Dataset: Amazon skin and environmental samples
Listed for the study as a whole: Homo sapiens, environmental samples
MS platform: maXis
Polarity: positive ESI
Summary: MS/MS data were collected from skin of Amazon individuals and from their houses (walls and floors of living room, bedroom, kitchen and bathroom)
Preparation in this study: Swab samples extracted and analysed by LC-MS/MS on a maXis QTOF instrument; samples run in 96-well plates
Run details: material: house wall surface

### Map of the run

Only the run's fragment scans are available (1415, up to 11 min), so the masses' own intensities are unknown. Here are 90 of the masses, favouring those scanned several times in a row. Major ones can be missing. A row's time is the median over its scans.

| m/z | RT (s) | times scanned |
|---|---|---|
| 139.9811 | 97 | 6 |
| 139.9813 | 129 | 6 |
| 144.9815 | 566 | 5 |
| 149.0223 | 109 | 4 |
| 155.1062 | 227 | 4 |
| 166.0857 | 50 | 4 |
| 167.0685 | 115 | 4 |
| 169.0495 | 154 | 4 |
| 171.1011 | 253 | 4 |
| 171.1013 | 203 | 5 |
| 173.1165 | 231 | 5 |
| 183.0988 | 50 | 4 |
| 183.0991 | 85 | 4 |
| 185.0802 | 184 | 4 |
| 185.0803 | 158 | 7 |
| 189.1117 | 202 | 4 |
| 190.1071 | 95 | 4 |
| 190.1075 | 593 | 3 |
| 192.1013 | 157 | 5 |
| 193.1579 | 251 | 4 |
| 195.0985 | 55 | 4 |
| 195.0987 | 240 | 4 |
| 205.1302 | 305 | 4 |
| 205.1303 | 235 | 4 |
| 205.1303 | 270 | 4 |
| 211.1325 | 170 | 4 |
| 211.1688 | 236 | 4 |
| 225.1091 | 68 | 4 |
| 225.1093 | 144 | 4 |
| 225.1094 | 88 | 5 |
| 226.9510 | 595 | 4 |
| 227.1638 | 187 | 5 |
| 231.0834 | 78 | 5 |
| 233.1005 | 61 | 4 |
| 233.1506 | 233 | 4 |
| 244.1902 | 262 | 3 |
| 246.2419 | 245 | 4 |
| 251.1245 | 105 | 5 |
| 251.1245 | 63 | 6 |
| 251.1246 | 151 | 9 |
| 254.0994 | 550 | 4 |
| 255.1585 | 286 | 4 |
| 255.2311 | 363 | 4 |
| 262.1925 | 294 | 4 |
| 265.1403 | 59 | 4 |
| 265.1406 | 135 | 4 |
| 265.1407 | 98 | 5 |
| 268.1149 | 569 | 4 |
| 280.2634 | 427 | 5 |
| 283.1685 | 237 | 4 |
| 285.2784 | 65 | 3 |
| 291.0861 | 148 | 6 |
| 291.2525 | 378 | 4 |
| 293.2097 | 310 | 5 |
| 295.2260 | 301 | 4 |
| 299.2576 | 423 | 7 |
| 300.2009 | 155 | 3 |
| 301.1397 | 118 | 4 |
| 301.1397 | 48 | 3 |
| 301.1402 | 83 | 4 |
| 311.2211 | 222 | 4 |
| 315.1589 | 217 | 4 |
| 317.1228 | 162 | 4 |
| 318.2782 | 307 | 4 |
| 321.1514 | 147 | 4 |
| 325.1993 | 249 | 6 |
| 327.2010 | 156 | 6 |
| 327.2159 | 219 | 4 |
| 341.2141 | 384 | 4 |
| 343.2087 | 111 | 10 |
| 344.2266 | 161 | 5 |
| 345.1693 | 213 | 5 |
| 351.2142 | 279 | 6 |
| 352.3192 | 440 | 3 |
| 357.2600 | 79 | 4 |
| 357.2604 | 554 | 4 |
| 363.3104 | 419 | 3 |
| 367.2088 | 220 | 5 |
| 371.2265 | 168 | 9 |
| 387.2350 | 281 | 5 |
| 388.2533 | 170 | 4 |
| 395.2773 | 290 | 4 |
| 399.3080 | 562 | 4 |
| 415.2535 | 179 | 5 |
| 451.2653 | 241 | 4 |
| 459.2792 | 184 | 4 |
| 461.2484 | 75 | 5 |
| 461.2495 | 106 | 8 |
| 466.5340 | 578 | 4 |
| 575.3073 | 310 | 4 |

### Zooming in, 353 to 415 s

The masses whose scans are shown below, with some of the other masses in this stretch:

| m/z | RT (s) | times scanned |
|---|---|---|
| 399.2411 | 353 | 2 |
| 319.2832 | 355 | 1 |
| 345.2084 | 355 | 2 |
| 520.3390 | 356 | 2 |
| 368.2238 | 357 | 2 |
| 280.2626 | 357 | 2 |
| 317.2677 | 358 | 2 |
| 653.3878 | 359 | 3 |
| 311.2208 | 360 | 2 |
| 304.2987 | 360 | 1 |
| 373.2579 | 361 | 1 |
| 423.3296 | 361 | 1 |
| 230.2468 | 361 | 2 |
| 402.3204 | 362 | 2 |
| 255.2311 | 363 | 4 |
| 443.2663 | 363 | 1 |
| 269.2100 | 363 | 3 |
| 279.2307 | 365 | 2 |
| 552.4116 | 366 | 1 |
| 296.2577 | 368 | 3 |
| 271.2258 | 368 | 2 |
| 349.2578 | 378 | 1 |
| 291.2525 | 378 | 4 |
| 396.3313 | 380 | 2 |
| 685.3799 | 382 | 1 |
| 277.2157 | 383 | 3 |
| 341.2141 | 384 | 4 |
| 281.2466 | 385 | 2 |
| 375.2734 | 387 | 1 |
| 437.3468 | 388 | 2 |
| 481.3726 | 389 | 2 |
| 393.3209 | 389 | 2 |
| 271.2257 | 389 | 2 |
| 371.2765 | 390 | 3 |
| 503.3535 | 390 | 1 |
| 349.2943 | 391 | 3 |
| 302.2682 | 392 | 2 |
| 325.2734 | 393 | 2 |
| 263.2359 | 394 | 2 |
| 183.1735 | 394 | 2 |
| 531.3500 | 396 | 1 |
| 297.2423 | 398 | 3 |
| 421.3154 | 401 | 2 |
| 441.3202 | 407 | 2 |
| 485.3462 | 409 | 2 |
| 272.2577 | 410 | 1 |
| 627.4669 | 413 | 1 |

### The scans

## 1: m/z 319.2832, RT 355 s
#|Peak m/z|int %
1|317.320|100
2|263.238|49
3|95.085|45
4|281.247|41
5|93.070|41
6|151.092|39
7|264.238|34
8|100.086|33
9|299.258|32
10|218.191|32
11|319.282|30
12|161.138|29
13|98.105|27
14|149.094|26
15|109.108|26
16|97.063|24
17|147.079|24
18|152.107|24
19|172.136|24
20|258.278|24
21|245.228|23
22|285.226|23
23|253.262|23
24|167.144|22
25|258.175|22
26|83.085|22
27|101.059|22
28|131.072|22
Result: Ion formula probably C18H39O4+. A better scan would help confirm this. Some main peaks are unassigned, so the spectrum may be mixed.

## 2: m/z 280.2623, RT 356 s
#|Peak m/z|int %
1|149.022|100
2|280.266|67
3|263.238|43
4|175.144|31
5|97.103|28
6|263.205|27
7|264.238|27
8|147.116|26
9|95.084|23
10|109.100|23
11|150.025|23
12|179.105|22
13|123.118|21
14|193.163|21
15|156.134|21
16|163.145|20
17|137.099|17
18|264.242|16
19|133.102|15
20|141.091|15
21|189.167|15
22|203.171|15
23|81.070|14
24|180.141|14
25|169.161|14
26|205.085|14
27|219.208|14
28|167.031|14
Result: Low-mass fragments fit 81.070 C6H9+.

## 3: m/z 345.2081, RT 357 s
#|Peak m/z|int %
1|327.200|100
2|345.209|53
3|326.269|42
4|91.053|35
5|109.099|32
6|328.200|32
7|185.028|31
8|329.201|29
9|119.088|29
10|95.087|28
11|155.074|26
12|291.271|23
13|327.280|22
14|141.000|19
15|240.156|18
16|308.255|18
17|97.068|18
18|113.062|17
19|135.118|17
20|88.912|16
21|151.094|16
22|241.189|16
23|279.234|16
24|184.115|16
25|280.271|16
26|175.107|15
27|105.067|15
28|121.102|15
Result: Ion formula probably C21H29O4+. Some main peaks are unassigned, so the spectrum may be mixed.

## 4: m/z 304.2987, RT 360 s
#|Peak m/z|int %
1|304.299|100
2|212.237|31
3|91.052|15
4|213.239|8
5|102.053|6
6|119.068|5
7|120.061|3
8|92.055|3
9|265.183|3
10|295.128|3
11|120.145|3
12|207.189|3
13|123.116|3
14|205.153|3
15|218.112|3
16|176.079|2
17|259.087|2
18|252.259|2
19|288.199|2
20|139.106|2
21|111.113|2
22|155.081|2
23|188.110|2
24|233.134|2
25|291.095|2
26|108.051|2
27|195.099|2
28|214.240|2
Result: Tentatively Benzododecinium, CCCCCCCCCCCC[N+](C)(C)Cc1ccccc1 or a related isomer (C21H38N, [M]+).

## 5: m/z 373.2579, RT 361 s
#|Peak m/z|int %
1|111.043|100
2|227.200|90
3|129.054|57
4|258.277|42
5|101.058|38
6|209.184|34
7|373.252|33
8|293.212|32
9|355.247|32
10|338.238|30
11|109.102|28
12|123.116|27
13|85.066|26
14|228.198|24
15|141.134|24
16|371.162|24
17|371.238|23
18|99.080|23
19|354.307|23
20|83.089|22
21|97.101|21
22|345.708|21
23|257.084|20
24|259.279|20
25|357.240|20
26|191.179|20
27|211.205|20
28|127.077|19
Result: Ion formula probably C20H37O6+.

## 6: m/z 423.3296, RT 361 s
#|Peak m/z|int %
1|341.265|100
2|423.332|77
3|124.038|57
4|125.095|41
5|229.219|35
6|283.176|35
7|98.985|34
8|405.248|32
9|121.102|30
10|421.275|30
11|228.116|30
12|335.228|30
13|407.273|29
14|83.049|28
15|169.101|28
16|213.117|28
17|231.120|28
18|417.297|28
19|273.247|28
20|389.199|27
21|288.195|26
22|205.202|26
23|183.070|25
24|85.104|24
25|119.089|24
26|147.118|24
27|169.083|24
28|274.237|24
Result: Low-mass fragments fit 169.101 C13H13+, 147.118 C11H15+, 121.102 C9H13+.

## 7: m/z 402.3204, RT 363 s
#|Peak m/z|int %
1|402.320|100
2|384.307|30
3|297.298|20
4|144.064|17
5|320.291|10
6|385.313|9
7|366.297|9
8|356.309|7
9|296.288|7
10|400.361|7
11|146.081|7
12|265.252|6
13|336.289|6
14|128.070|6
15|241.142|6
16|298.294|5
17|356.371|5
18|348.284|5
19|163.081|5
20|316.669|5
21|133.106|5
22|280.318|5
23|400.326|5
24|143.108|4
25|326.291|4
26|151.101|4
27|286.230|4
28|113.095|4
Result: Ion formula probably C22H44NO5+. A better scan would help confirm this.

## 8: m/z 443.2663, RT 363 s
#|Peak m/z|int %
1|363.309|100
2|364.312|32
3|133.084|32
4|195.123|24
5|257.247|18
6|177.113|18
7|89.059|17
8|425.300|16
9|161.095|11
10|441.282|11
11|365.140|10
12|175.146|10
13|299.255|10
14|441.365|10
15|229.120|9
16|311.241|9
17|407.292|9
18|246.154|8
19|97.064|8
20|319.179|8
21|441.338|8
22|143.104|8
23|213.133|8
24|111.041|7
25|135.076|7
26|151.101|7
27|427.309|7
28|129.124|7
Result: Tentatively CCCCCCCCCCCCOCCOCCOCCOCCOS(=O)(=O)O or a related isomer (C20H42O8S, [M+H]+). Likely class: Organic sulfuric acids and derivatives. A better scan would help confirm this.
Peak assignments:
363.309 C20H43O5+ (SO3 lost)
311.241 C19H35OS+
257.247 C16H33O2+
195.123 C8H19O5+
177.113 C8H17O4+
161.095 C11H13O+
97.064 C6H9O+
89.059 C4H9O2+

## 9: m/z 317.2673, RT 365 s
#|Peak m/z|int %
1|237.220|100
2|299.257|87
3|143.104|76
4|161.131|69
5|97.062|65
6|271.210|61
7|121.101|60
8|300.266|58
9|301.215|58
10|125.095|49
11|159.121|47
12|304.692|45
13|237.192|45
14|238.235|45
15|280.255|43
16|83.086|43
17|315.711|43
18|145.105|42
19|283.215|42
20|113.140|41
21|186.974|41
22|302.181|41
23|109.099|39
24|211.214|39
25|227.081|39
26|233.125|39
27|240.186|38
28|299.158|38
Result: Ion formula probably C18H37O4+. A better scan would help confirm this. Some main peaks are unassigned, so the spectrum may be mixed.

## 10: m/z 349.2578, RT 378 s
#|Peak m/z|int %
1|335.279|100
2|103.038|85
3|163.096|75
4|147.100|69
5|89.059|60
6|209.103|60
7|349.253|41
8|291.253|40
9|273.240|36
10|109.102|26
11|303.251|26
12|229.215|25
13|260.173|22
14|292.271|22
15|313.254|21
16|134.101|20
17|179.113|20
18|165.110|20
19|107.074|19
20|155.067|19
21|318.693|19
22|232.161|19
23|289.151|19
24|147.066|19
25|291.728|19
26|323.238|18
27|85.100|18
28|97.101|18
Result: Ion formula probably C18H37O6+.

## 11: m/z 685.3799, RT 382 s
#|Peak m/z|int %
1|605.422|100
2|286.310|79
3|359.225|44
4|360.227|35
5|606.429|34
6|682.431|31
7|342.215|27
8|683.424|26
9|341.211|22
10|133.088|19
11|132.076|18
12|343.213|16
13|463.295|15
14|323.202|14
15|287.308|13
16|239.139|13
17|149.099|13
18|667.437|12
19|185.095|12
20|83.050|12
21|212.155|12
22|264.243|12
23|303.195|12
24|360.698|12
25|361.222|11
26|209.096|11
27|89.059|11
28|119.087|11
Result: Neutral losses: SO3 to 605.422. Low-mass fragments fit 119.087 C9H11+, 89.059 C4H9O2+, 83.050 C5H7O+.

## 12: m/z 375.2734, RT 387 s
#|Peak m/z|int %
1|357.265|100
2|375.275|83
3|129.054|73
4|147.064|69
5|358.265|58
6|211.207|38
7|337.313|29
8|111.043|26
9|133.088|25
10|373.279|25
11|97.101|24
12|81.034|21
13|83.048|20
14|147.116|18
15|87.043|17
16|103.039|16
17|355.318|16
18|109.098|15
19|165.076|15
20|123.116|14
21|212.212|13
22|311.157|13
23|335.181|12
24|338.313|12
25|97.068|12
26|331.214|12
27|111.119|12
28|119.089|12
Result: Low-mass fragments fit 103.039 C4H7O3+, 97.101 C7H13+, 81.034 C5H5O+.

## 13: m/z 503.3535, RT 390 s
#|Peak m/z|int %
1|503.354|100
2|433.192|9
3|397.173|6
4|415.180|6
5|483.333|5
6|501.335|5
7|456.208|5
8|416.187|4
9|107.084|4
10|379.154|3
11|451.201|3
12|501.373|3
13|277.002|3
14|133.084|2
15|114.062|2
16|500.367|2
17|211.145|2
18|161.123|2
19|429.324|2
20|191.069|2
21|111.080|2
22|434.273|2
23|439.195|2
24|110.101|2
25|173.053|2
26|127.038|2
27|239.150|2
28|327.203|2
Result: Unknown.

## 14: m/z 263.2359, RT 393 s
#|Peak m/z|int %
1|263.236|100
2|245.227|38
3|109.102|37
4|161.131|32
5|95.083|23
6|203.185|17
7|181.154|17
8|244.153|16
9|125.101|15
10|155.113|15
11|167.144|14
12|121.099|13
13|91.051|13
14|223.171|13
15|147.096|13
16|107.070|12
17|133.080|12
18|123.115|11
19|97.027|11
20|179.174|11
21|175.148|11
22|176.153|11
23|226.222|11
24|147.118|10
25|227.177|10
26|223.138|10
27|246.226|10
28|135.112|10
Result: Ion formula probably C18H31O+.

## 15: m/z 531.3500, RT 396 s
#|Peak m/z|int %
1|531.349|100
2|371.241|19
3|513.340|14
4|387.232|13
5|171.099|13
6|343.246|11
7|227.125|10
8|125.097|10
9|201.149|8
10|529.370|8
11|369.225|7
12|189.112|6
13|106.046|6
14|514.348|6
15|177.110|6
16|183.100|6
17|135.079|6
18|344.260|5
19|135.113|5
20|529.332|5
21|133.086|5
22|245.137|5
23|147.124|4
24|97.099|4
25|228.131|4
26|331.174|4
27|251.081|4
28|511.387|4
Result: Neutral losses: H2O to 513.340. Low-mass fragments fit 147.124 C5H15N4O+, 133.086 C6H13O3+, 125.097 C8H13O+. Often a marker: 133.086 (polyethylene glycol unit); isomers are possible.

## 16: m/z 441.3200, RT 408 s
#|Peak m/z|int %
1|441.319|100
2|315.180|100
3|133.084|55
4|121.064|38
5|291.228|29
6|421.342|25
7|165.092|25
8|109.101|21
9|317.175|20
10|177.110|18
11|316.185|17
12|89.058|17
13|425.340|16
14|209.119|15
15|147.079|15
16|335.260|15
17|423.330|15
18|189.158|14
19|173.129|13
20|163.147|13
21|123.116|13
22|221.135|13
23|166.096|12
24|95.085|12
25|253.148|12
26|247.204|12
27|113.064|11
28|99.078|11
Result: Ion formula C25H45O6+; adduct and structure open. A better scan would help confirm this.

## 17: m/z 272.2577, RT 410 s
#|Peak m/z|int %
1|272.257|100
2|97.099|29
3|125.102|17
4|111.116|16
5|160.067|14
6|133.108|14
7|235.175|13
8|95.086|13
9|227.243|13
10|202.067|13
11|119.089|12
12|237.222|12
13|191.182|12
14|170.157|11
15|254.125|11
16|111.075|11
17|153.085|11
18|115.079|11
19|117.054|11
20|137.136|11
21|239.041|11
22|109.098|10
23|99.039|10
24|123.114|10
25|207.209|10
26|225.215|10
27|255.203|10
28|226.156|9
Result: Ion formula C16H34NO2+; adduct and structure open. A better scan would help confirm this. Some main peaks are unassigned, so the spectrum may be mixed.

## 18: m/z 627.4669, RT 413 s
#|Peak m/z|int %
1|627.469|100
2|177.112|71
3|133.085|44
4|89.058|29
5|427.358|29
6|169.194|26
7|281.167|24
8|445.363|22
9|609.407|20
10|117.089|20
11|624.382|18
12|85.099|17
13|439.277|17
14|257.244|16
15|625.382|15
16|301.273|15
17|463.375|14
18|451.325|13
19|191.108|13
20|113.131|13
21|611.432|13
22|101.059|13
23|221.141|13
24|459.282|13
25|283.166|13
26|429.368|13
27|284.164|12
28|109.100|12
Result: C32H67O11+; most likely C32H66O11 as [M+H]+. No structure assigned.

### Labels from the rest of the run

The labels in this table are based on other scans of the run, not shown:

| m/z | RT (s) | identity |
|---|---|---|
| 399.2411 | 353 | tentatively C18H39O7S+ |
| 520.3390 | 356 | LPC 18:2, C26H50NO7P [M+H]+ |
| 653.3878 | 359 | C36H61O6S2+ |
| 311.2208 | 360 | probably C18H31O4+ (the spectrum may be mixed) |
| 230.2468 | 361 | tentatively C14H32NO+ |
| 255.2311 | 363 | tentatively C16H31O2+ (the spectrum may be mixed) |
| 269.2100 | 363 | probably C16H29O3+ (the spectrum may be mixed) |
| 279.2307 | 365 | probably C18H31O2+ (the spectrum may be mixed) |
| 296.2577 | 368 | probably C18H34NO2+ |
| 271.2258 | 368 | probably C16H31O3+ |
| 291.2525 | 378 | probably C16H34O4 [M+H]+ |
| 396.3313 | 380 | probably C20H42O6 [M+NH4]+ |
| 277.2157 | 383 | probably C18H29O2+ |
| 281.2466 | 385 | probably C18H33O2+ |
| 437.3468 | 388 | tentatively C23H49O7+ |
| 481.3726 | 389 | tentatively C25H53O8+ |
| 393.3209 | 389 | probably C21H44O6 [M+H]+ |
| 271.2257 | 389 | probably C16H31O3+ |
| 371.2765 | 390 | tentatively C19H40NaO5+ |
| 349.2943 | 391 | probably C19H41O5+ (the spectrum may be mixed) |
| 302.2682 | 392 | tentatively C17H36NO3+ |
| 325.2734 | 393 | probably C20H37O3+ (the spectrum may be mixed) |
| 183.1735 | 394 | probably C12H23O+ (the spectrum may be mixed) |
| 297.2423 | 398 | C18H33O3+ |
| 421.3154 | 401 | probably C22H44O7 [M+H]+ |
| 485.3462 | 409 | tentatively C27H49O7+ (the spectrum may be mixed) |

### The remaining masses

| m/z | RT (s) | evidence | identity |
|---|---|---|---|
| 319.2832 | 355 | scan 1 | tentatively C18H39O4+ (the spectrum may be mixed) |
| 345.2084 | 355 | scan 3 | tentatively C21H29O4+ (the spectrum may be mixed) |
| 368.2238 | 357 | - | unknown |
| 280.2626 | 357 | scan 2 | unknown |
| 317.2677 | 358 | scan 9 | tentatively C18H37O4+ (the spectrum may be mixed) |
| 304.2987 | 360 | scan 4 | tentatively Benzododecinium or an isomer, C21H38N [M]+, usually a lab contaminant |
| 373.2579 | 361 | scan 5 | tentatively C20H37O6+ |
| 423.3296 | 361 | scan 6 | unknown |
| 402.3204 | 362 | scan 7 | tentatively C22H44NO5+ |
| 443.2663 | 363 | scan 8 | tentatively CCCCCCCCCCCCOCCOCCOCCOCCOS(=O)(=O)O or an isomer, C20H42O8S [M+H]+, usually a lab contaminant |
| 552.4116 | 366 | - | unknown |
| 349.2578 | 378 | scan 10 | tentatively C18H37O6+ |
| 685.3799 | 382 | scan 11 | unknown |
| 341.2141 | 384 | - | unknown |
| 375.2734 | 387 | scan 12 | unknown |
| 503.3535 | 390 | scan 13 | unknown |
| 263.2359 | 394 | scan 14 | tentatively C18H31O+ |
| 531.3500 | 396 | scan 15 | unknown |
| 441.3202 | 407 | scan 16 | probably C25H45O6+ |
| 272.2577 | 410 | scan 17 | probably C16H34NO2+ (the spectrum may be mixed) |
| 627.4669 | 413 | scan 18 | probably C32H66O11 [M+H]+ |